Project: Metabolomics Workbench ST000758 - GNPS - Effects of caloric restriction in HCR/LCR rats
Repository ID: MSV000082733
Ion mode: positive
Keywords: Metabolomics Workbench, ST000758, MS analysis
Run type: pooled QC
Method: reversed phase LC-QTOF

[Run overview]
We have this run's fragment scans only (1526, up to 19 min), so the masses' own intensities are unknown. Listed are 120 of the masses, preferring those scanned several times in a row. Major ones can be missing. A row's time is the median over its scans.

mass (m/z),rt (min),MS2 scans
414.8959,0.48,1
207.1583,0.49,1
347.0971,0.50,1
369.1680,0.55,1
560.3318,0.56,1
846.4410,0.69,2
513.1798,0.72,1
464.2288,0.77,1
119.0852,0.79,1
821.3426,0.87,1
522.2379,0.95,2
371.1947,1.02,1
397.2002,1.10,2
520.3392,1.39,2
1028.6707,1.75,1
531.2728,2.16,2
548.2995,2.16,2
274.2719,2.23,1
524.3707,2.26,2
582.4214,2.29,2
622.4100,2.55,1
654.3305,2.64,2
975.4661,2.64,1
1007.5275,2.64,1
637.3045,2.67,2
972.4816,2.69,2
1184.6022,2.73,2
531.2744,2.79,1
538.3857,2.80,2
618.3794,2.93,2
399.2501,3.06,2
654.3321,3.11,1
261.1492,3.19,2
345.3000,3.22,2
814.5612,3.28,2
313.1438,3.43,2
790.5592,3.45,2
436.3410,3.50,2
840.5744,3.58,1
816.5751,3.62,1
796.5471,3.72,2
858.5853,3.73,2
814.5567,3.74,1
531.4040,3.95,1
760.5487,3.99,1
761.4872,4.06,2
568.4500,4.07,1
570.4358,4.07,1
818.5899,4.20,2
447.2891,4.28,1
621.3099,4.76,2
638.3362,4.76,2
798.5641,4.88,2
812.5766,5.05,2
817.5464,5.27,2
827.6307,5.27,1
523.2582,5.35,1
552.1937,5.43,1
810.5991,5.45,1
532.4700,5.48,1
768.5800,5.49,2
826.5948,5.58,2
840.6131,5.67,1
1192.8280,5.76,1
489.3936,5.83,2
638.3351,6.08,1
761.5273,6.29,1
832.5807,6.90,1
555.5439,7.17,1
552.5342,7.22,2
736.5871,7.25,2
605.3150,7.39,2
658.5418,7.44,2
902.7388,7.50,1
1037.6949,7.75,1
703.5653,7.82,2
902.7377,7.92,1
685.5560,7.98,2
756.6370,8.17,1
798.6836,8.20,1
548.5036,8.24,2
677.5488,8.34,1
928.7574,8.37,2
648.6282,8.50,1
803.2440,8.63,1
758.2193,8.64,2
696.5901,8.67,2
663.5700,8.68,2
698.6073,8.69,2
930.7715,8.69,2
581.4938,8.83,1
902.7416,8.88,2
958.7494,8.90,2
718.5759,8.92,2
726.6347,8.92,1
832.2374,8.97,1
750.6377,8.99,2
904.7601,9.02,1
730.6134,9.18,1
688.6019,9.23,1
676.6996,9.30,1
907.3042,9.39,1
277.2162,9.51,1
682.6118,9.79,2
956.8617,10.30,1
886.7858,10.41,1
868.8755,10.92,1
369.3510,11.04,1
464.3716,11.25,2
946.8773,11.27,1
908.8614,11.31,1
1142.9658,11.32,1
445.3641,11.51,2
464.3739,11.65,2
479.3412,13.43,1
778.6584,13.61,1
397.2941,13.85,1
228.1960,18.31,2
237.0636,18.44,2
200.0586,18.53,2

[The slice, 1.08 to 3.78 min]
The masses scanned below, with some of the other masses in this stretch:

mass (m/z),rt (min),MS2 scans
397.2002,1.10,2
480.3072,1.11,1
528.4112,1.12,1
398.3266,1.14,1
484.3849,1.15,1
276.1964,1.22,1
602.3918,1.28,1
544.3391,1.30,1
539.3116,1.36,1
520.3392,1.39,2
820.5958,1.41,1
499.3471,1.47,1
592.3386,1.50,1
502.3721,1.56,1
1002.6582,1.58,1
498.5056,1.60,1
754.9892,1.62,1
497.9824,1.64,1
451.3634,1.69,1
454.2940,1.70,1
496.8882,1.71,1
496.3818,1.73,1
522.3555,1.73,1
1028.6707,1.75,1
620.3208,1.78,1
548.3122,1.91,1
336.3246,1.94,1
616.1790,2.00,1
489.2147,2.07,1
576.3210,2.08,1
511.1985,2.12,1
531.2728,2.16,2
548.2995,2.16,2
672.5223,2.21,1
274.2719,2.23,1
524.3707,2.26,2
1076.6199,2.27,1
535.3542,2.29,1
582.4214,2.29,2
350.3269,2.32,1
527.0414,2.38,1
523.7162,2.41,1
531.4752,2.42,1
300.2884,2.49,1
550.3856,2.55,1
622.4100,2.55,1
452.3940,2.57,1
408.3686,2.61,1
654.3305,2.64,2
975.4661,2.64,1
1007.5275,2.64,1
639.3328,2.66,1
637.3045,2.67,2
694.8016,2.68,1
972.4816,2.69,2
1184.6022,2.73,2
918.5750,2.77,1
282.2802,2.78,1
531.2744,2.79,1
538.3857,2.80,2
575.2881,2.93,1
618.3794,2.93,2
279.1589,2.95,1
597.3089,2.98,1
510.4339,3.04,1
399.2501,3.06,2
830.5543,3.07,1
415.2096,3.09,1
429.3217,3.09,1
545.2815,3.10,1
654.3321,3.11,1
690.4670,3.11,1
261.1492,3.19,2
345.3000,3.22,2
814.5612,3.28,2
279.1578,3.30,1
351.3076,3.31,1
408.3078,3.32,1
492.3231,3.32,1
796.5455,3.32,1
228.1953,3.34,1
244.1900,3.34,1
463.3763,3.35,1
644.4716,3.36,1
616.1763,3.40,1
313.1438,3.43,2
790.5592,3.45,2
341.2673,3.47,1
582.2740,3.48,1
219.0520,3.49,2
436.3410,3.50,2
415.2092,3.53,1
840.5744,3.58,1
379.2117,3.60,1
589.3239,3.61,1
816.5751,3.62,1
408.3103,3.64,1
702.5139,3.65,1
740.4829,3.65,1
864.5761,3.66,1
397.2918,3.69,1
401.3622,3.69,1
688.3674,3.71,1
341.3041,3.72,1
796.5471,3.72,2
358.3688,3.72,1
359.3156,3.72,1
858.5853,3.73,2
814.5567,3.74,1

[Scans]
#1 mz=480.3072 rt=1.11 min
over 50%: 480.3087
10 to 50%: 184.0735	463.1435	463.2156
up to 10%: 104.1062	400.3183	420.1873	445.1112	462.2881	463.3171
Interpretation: [M+H]+ of LPC 15:1, C23H46NO7P (rule-based lipid annotation).
Peak assignments:
104.1062 C5H14NO+
184.0735 C5H15NO4P+
480.3087 C23H47NO7P+ (precursor)

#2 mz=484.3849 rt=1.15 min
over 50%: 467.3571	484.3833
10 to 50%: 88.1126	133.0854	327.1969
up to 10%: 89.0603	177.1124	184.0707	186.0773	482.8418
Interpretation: Composition C24H54NO8+; not identified further. Estimated probability 0.99. Likely class: Organooxygen compounds.
Peak assignments:
89.0603 C4H9O2+
133.0854 C6H13O3+
177.1124 C8H17O4+
186.0773 C8H12NO4+
467.3571 C24H51O8+ (loss of NH3)
484.3833 C24H54NO8+ (precursor)

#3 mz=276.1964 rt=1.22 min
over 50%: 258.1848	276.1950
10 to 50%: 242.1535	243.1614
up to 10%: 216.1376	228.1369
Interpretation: Ion C17H26NO2+, likely [M+H]+ of C17H25NO2; structure open. Estimated probability 0.92.
Peak assignments:
216.1376 C14H18NO+ (loss of C3H8O)
228.1369 C15H18NO+
242.1535 C16H20NO+
243.1614 C16H21NO+•
258.1848 C17H24NO+ (loss of H2O)
276.1950 C17H26NO2+ (precursor)

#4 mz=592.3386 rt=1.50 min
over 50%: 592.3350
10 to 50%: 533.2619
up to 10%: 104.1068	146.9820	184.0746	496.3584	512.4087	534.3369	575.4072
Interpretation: Likely the lipid LPC 22:5 (C30H52NO7P, [M+Na]+). Estimated probability 0.72.
Peak assignments:
104.1068 C5H14NO+
533.2619 C27H43NaO7P+ (loss of C3H9N)
592.3350 C30H52NNaO7P+ (precursor)

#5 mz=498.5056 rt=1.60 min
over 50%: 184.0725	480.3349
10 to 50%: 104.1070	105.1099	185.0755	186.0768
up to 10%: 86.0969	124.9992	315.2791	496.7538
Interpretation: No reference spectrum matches. Formula: undetermined. Small ions: 104.1070 C5H14NO+, 86.0969 C5H12N+.

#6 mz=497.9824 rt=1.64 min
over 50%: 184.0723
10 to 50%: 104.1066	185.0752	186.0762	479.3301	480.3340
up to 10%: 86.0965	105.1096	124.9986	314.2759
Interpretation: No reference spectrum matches. Formula: undetermined. Small ions: 104.1066 C5H14NO+, 86.0965 C5H12N+.

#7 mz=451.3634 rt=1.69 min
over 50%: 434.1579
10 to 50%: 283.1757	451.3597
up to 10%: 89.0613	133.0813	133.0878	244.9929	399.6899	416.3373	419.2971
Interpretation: Best ion formula, uncertain: C24H51O7+. This ion alone may not settle the call.

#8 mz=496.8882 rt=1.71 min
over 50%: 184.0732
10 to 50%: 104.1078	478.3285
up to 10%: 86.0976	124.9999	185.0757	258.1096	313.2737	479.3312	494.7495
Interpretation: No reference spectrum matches. Formula: undetermined. Small ions: 104.1078 C5H14NO+, 86.0976 C5H12N+.

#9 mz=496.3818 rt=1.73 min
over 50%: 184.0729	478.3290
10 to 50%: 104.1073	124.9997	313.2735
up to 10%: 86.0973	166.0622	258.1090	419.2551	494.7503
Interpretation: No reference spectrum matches. Formula: undetermined. Small ions: 104.1073 C5H14NO+, 86.0973 C5H12N+.

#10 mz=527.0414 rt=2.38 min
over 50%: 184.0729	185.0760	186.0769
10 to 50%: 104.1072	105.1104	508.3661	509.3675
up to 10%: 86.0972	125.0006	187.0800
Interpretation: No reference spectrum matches. Formula: undetermined. Small ions: 104.1072 C5H14NO+, 86.0972 C5H12N+.

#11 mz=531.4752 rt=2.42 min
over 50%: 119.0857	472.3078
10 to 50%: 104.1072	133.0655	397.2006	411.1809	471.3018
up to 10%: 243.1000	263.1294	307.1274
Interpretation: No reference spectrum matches. Formula: undetermined. Small ions: 119.0857 C9H11+, 104.1072 C5H14NO+.

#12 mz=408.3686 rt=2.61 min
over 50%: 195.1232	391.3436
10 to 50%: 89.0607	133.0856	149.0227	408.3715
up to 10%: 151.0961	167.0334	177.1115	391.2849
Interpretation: Ion C22H50NO5+, likely [M+NH4]+ of C22H46O5; structure open. Estimated probability 0.96. Likely class: Organooxygen compounds.
Peak assignments:
195.1232 C8H19O5+
391.3436 C22H47O5+ (loss of NH3)
408.3715 C22H50NO5+ (precursor)
Possible structures for C22H46O5 [M+NH4]+ (probability):
2-[2-[2-(2-tetradecoxyethoxy)ethoxy]ethoxy]ethanol, CCCCCCCCCCCCCCOCCOCCOCCOCCO, p=0.50
not listed, p=0.50

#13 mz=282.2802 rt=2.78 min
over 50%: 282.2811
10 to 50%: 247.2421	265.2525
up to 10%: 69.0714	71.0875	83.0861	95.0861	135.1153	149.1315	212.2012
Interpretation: Composition C18H36NO+; not identified further. Estimated probability 1.00.
Peak assignments:
83.0861 C6H11+
95.0861 C7H11+
149.1315 C11H17+
212.2012 C13H26NO+ (loss of C5H10)
247.2421 C18H31+ (loss of H2O + NH3)
265.2525 C18H33O+ (loss of NH3)
282.2811 C18H36NO+ (precursor)

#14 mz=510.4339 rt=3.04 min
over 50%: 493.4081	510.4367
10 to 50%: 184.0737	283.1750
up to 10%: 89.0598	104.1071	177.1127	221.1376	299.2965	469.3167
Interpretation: Ion C27H60NO7+, likely [M+NH4]+ of C27H56O7; structure open. Estimated probability 0.96. Likely class: Organooxygen compounds.
Peak assignments:
283.1750 C12H27O7+
493.4081 C27H57O7+ (loss of NH3)
510.4367 C27H60NO7+ (precursor)
Possible structures for C27H56O7 [M+NH4]+ (probability):
CCCCCCCCCCCCCCCOCCOCCOCCOCCOCCOCCO, p=0.51
not listed, p=0.49

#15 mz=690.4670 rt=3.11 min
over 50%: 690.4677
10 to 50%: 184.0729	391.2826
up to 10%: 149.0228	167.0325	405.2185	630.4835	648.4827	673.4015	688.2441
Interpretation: Tentatively the lipid PS 30:0 (C36H70NO10P, [M+H-H2O]+). Estimated probability 0.56.
Peak assignments:
149.0228 C8H5O3+
184.0729 C5H15NO4P+
391.2826 C24H39O4+
690.4677 C36H69NO9P+ (precursor)

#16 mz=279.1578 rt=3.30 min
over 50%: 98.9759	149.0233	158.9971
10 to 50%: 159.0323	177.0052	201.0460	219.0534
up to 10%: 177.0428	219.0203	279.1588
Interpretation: Probably not a sample metabolite as such: calcium adduct ion, CaC10H27N2O4+. Estimated probability 0.73.

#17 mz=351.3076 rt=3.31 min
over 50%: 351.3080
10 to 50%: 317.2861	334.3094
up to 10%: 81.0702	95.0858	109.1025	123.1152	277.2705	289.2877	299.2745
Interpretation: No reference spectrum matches. Formula: undetermined. Small ions: 95.0858 C7H11+, 81.0702 C6H9+.

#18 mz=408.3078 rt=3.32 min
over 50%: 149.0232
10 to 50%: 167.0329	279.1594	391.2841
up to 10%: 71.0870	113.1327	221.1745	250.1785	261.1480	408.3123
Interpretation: Ion C24H42NO4+, likely [M+NH4]+ of C24H38O4; structure open. Estimated probability 0.87. Likely class: Benzene and substituted derivatives.
Peak assignments:
113.1327 C8H17+
149.0232 C8H5O3+
167.0329 C8H7O4+
279.1594 C16H23O4+
391.2841 C24H39O4+ (loss of NH3)
408.3123 C24H42NO4+ (precursor)

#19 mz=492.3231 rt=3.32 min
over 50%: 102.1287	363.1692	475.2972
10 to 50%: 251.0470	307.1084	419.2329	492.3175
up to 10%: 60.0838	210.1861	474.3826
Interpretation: Composition C28H47NO4P+; not identified further. A better scan would help confirm this. Estimated probability 0.92.
Peak assignments:
210.1861 C13H24NO+
251.0470 C12H12O4P+
307.1084 C16H20O4P+
419.2329 C24H36O4P+ (loss of C4H11N)
475.2972 C28H44O4P+ (loss of NH3)

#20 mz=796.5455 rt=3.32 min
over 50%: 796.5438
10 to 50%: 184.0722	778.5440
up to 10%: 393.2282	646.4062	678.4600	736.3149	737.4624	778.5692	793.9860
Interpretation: Ion C44H79NO9P+, likely [M+H]+ of C44H78NO9P; structure open. Estimated probability 0.78. Likely class: Glycerophospholipids.
Peak assignments:
184.0722 C5H15NO4P+
393.2282 C22H33O6+
646.4062 C33H61NO9P+
778.5440 C44H77NO8P+ (loss of H2O)
796.5438 C44H79NO9P+ (precursor)

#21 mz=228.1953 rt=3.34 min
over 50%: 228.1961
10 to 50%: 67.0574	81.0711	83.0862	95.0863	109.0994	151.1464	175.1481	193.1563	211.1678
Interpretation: Composition C13H26NO2+; not identified further. A better scan would help confirm this.

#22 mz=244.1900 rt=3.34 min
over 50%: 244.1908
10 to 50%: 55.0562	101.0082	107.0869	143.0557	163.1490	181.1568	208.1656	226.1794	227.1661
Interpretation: Composition C13H26NO3+; not identified further. A better scan would help confirm this.

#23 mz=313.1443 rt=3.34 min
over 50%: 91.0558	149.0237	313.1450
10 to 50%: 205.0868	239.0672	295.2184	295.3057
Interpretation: Best ion formula, uncertain: C19H21O4+. A better scan would help confirm this.

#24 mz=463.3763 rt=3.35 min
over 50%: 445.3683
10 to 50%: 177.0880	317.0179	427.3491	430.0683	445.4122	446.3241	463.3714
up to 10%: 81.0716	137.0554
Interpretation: Best ion formula, uncertain: C29H51O4+. Estimated probability 0.63.
Peak assignments:
445.3683 C29H49O3+ (loss of H2O)
Possible structures for C29H50O4 [M+H]+ (probability):
Alpha-Tocospiro A, CC(=O)C1(O)C(C)=C(C)C(=O)C12CCC(C)(CCCC(C)CCCC(C)CCCC(C)C)O2, p=0.38
(3beta,22R,23R,24S)-3,22,23-Trihydroxystigmastan-6-one, CCC(C(C)C)C(O)C(O)C(C)C1CCC2C3CC(=O)C4CC(O)CCC4(C)C3CCC12C, p=0.04
CC1=C2CCC(C)(CCCC(C)CCCC(C)CCCC(C)C)OC23OC3(C)C(C)(O)C1=O, p=0.03
not listed, p=0.55

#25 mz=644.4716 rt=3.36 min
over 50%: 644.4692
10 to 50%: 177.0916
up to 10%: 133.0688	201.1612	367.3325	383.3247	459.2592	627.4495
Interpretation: Composition C35H66NO9+; not identified further. Estimated probability 0.96.
Peak assignments:
177.0916 C11H13O2+
459.2592 C23H39O9+
627.4495 C35H63O9+ (loss of NH3)
644.4692 C35H66NO9+ (precursor)

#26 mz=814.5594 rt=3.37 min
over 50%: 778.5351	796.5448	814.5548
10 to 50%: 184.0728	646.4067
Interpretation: Tentatively the lipid PC O-36:5;O3 (C44H80NO10P, [M+H]+). Estimated probability 0.58.
Peak assignments:
184.0728 C5H15NO4P+
646.4067 C33H61NO9P+
778.5351 C44H77NO8P+ (loss of 2 H2O)
796.5448 C44H79NO9P+ (loss of H2O)
814.5548 C44H81NO10P+ (precursor)

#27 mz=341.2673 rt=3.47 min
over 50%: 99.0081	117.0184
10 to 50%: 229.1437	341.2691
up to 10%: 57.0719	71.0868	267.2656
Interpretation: [M+H]+ of C20H36O4, probably Bis(2-ethylhexyl), CCCCC(CC)COC(=O)C=CC(=O)OCC(CC)CCCC. Estimated probability 0.80.
Peak assignments:
99.0081 C4H3O3+
117.0184 C4H5O4+
229.1437 C12H21O4+
341.2691 C20H37O4+ (precursor)
Possible structures for C20H36O4 [M+H]+ (probability):
Bis(2-ethylhexyl), CCCCC(CC)COC(=O)C=CC(=O)OCC(CC)CCCC, p=0.80
not listed, p=0.20

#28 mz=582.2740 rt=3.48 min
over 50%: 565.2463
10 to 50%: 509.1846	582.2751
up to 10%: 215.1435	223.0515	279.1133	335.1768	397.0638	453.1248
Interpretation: Best ion formula, uncertain: C29H46NO7P2+. Estimated probability 0.59.
Peak assignments:
223.0515 C11H12O3P+
453.1248 C21H27O7P2+
509.1846 C25H35O7P2+ (loss of C4H11N)
565.2463 C29H43O7P2+ (loss of NH3)
582.2751 C29H46NO7P2+ (precursor)

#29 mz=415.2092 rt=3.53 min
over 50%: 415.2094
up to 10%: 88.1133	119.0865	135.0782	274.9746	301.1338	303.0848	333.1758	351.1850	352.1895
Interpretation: Best ion formula, uncertain: C22H32NaO6+. A better scan would help confirm this.

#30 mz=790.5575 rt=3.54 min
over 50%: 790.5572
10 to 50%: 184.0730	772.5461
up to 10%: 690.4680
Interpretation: Best ion formula, uncertain: C42H81NO10P+. Estimated probability 0.90. Likely class: Glycerophospholipids.
Peak assignments:
184.0730 C5H15NO4P+
690.4680 C36H69NO9P+
772.5461 C42H79NO9P+ (loss of H2O)
790.5572 C42H81NO10P+ (precursor)

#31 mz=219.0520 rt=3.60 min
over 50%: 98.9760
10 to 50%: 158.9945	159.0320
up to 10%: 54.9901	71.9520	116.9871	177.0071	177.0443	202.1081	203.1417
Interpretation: Likely metal adduct ion. Estimated probability 0.60.

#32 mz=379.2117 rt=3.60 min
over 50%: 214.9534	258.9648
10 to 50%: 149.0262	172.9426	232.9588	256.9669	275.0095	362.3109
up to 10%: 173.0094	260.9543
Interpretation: Best ion formula, uncertain: C21H31O6+. This ion alone may not settle the call. Some main peaks are unassigned, so the spectrum may be mixed.

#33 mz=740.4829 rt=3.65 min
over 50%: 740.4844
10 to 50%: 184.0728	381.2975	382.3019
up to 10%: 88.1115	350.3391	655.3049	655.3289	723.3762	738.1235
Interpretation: Tentatively the lipid PS O-32:2 (C38H72NO9P, [M+Na]+). This ion alone may not settle the call. Estimated probability 0.60.
Peak assignments:
88.1115 C5H14N+
350.3391 C21H45NNaO+
740.4844 C38H72NNaO9P+ (precursor)

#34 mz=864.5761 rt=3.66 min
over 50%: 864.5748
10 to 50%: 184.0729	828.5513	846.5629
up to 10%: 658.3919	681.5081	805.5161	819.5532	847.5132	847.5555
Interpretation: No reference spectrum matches. Formula: undetermined. Neutral losses: NH3 to 847.5555, CH3NO to 819.5532.

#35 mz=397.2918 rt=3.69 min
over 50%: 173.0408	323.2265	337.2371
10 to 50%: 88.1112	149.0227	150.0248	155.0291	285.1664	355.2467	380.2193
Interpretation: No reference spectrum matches. Formula: undetermined. Neutral losses: C3H6 to 355.2467. Small ions: 88.1112 C5H14N+.

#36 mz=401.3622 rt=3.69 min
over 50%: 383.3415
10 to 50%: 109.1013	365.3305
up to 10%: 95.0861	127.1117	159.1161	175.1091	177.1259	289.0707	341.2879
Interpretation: Composition C24H49O4+; not identified further. A better scan would help confirm this.

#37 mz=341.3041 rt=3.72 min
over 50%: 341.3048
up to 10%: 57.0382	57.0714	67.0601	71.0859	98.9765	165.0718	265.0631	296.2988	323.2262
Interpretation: Best ion formula, uncertain: C21H41O3+.

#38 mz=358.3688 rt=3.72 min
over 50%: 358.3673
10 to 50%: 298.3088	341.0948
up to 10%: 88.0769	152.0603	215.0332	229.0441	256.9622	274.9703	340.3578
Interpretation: Best ion formula, uncertain: C22H48NO2+.

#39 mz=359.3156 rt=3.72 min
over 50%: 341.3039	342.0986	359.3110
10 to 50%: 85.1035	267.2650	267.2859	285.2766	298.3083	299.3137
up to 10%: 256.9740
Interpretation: Composition C21H43O4+; not identified further. A better scan would help confirm this.

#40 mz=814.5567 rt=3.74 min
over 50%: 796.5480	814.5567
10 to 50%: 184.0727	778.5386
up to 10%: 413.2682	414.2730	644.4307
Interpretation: Best ion formula, uncertain: C44H81NO10P+. Estimated probability 0.83. Likely class: Glycerophospholipids.
Peak assignments:
184.0727 C5H15NO4P+
644.4307 C34H63NO8P+
778.5386 C44H77NO8P+ (loss of 2 H2O)
796.5480 C44H79NO9P+ (loss of H2O)
814.5567 C44H81NO10P+ (precursor)

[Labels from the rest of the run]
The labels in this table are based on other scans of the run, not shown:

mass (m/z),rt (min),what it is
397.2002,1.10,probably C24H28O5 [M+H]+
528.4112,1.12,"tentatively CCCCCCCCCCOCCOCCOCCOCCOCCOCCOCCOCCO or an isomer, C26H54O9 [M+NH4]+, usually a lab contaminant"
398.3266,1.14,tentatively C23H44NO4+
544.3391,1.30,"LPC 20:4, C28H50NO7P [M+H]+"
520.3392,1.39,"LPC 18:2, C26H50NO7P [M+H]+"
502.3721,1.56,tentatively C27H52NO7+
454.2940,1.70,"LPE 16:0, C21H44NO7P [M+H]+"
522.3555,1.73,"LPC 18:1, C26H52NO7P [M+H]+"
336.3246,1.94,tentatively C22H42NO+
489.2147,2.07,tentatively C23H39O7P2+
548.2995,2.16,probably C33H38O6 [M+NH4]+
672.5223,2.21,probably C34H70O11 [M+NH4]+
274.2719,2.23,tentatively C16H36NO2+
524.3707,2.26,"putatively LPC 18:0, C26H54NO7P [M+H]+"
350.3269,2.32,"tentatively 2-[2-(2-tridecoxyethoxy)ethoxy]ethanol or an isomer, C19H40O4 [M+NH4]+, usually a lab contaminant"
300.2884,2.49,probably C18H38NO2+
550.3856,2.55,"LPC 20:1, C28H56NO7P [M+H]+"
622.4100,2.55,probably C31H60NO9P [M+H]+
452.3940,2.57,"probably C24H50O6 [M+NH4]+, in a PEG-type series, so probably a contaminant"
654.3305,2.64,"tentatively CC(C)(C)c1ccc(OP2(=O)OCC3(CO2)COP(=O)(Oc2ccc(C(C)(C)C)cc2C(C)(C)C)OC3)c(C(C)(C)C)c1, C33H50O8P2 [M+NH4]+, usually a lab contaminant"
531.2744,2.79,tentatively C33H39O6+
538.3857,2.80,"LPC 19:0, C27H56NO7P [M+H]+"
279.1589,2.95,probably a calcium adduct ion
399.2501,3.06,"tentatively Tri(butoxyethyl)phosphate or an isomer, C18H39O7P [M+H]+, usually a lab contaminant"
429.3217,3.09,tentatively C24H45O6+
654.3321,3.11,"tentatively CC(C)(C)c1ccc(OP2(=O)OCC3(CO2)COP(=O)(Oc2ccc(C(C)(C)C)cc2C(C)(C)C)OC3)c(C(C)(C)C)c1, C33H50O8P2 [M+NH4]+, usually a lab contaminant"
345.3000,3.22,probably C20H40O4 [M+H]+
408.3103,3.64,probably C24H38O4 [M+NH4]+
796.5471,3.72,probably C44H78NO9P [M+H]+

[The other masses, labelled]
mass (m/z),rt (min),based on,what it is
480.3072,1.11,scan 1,"LPC 15:1, C23H46NO7P [M+H]+"
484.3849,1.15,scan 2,"C24H54NO8+, in a PEG-type series, so probably a contaminant"
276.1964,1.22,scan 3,probably C17H25NO2 [M+H]+
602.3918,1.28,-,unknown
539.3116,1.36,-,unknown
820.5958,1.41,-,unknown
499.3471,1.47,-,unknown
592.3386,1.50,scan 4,"likely LPC 22:5, C30H52NO7P [M+Na]+"
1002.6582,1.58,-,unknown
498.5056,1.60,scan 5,unknown
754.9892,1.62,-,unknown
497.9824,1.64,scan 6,unknown
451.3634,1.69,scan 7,tentatively C24H51O7+
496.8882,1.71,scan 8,unknown
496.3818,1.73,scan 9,unknown
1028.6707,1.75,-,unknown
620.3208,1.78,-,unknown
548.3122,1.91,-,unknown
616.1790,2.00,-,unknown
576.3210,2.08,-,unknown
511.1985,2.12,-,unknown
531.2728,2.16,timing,probably [M+H]+ of the molecule that gives 548.2995 (C33H38O6)
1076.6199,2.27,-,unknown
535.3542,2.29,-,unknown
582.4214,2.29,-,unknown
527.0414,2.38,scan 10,unknown
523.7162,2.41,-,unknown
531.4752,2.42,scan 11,unknown
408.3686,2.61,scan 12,"probably C22H46O5 [M+NH4]+, in a PEG-type series, so probably a contaminant"
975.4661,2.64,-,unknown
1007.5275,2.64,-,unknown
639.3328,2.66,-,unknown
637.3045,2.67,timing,"probably [M+H]+ of the molecule that gives 654.3305 (C33H50O8P2), usually a lab contaminant"
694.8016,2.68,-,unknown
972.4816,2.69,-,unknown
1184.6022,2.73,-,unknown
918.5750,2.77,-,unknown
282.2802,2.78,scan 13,C18H36NO+
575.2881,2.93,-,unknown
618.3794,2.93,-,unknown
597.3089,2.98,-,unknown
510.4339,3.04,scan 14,probably C27H56O7 [M+NH4]+
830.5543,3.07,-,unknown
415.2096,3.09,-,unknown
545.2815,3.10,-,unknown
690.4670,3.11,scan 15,"tentatively PS 30:0, C36H70NO10P [M+H-H2O]+"
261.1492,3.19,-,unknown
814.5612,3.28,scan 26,"tentatively PC O-36:5;O3, C44H80NO10P [M+H]+"
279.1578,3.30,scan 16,probably a calcium adduct ion
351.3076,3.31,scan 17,unknown
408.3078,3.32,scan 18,probably C24H38O4 [M+NH4]+
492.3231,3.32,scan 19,probably C28H47NO4P+
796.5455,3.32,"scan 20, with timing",probably [M+H-H2O]+ of the molecule that gives 814.5612 (tentatively PC O-36:5;O3)
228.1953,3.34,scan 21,probably C13H26NO2+
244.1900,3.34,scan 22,probably C13H26NO3+
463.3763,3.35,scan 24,tentatively C29H51O4+
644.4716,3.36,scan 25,C35H66NO9+
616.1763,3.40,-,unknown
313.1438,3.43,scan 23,tentatively C19H21O4+
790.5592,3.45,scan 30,tentatively C42H81NO10P+
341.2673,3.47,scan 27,"likely Bis(2-ethylhexyl), C20H36O4 [M+H]+, usually a lab contaminant"
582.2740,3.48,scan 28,tentatively C29H46NO7P2+
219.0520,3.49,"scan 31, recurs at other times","probably a metal adduct ion (perhaps background, or a peak's tail)"
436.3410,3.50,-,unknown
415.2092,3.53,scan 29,tentatively C22H32NaO6+
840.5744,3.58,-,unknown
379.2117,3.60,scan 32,tentatively C21H31O6+ (the spectrum may be mixed)
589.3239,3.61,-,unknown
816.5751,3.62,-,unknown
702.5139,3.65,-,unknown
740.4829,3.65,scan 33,"tentatively PS O-32:2, C38H72NO9P [M+Na]+"
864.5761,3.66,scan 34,unknown
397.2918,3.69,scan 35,unknown
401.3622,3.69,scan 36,probably C24H49O4+
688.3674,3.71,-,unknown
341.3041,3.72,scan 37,tentatively C21H41O3+
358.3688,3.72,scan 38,tentatively C22H48NO2+
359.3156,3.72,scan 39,probably C21H43O4+
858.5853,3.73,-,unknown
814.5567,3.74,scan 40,tentatively C44H81NO10P+

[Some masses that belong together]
- At 2.16 min, 2 masses probably come from one molecule, C33H38O6: 548.2995 [M+NH4]+ and 531.2728 [M+H]+.
- At 2.64 min, 2 masses probably come from one molecule, tentatively CC(C)(C)c1ccc(OP2(=O)OCC3(CO2)COP(=O)(Oc2ccc(C(C)(C)C)cc2C(C)(C)C)OC3)c(C(C)(C)C)c1 (C33H50O8P2), usually a lab contaminant: 654.3305 [M+NH4]+ and 637.3045 [M+H]+.
- At 3.28 min, 2 masses probably come from one molecule, tentatively PC O-36:5;O3 (C44H80NO10P): 814.5612 [M+H]+ and 796.5455 [M+H-H2O]+.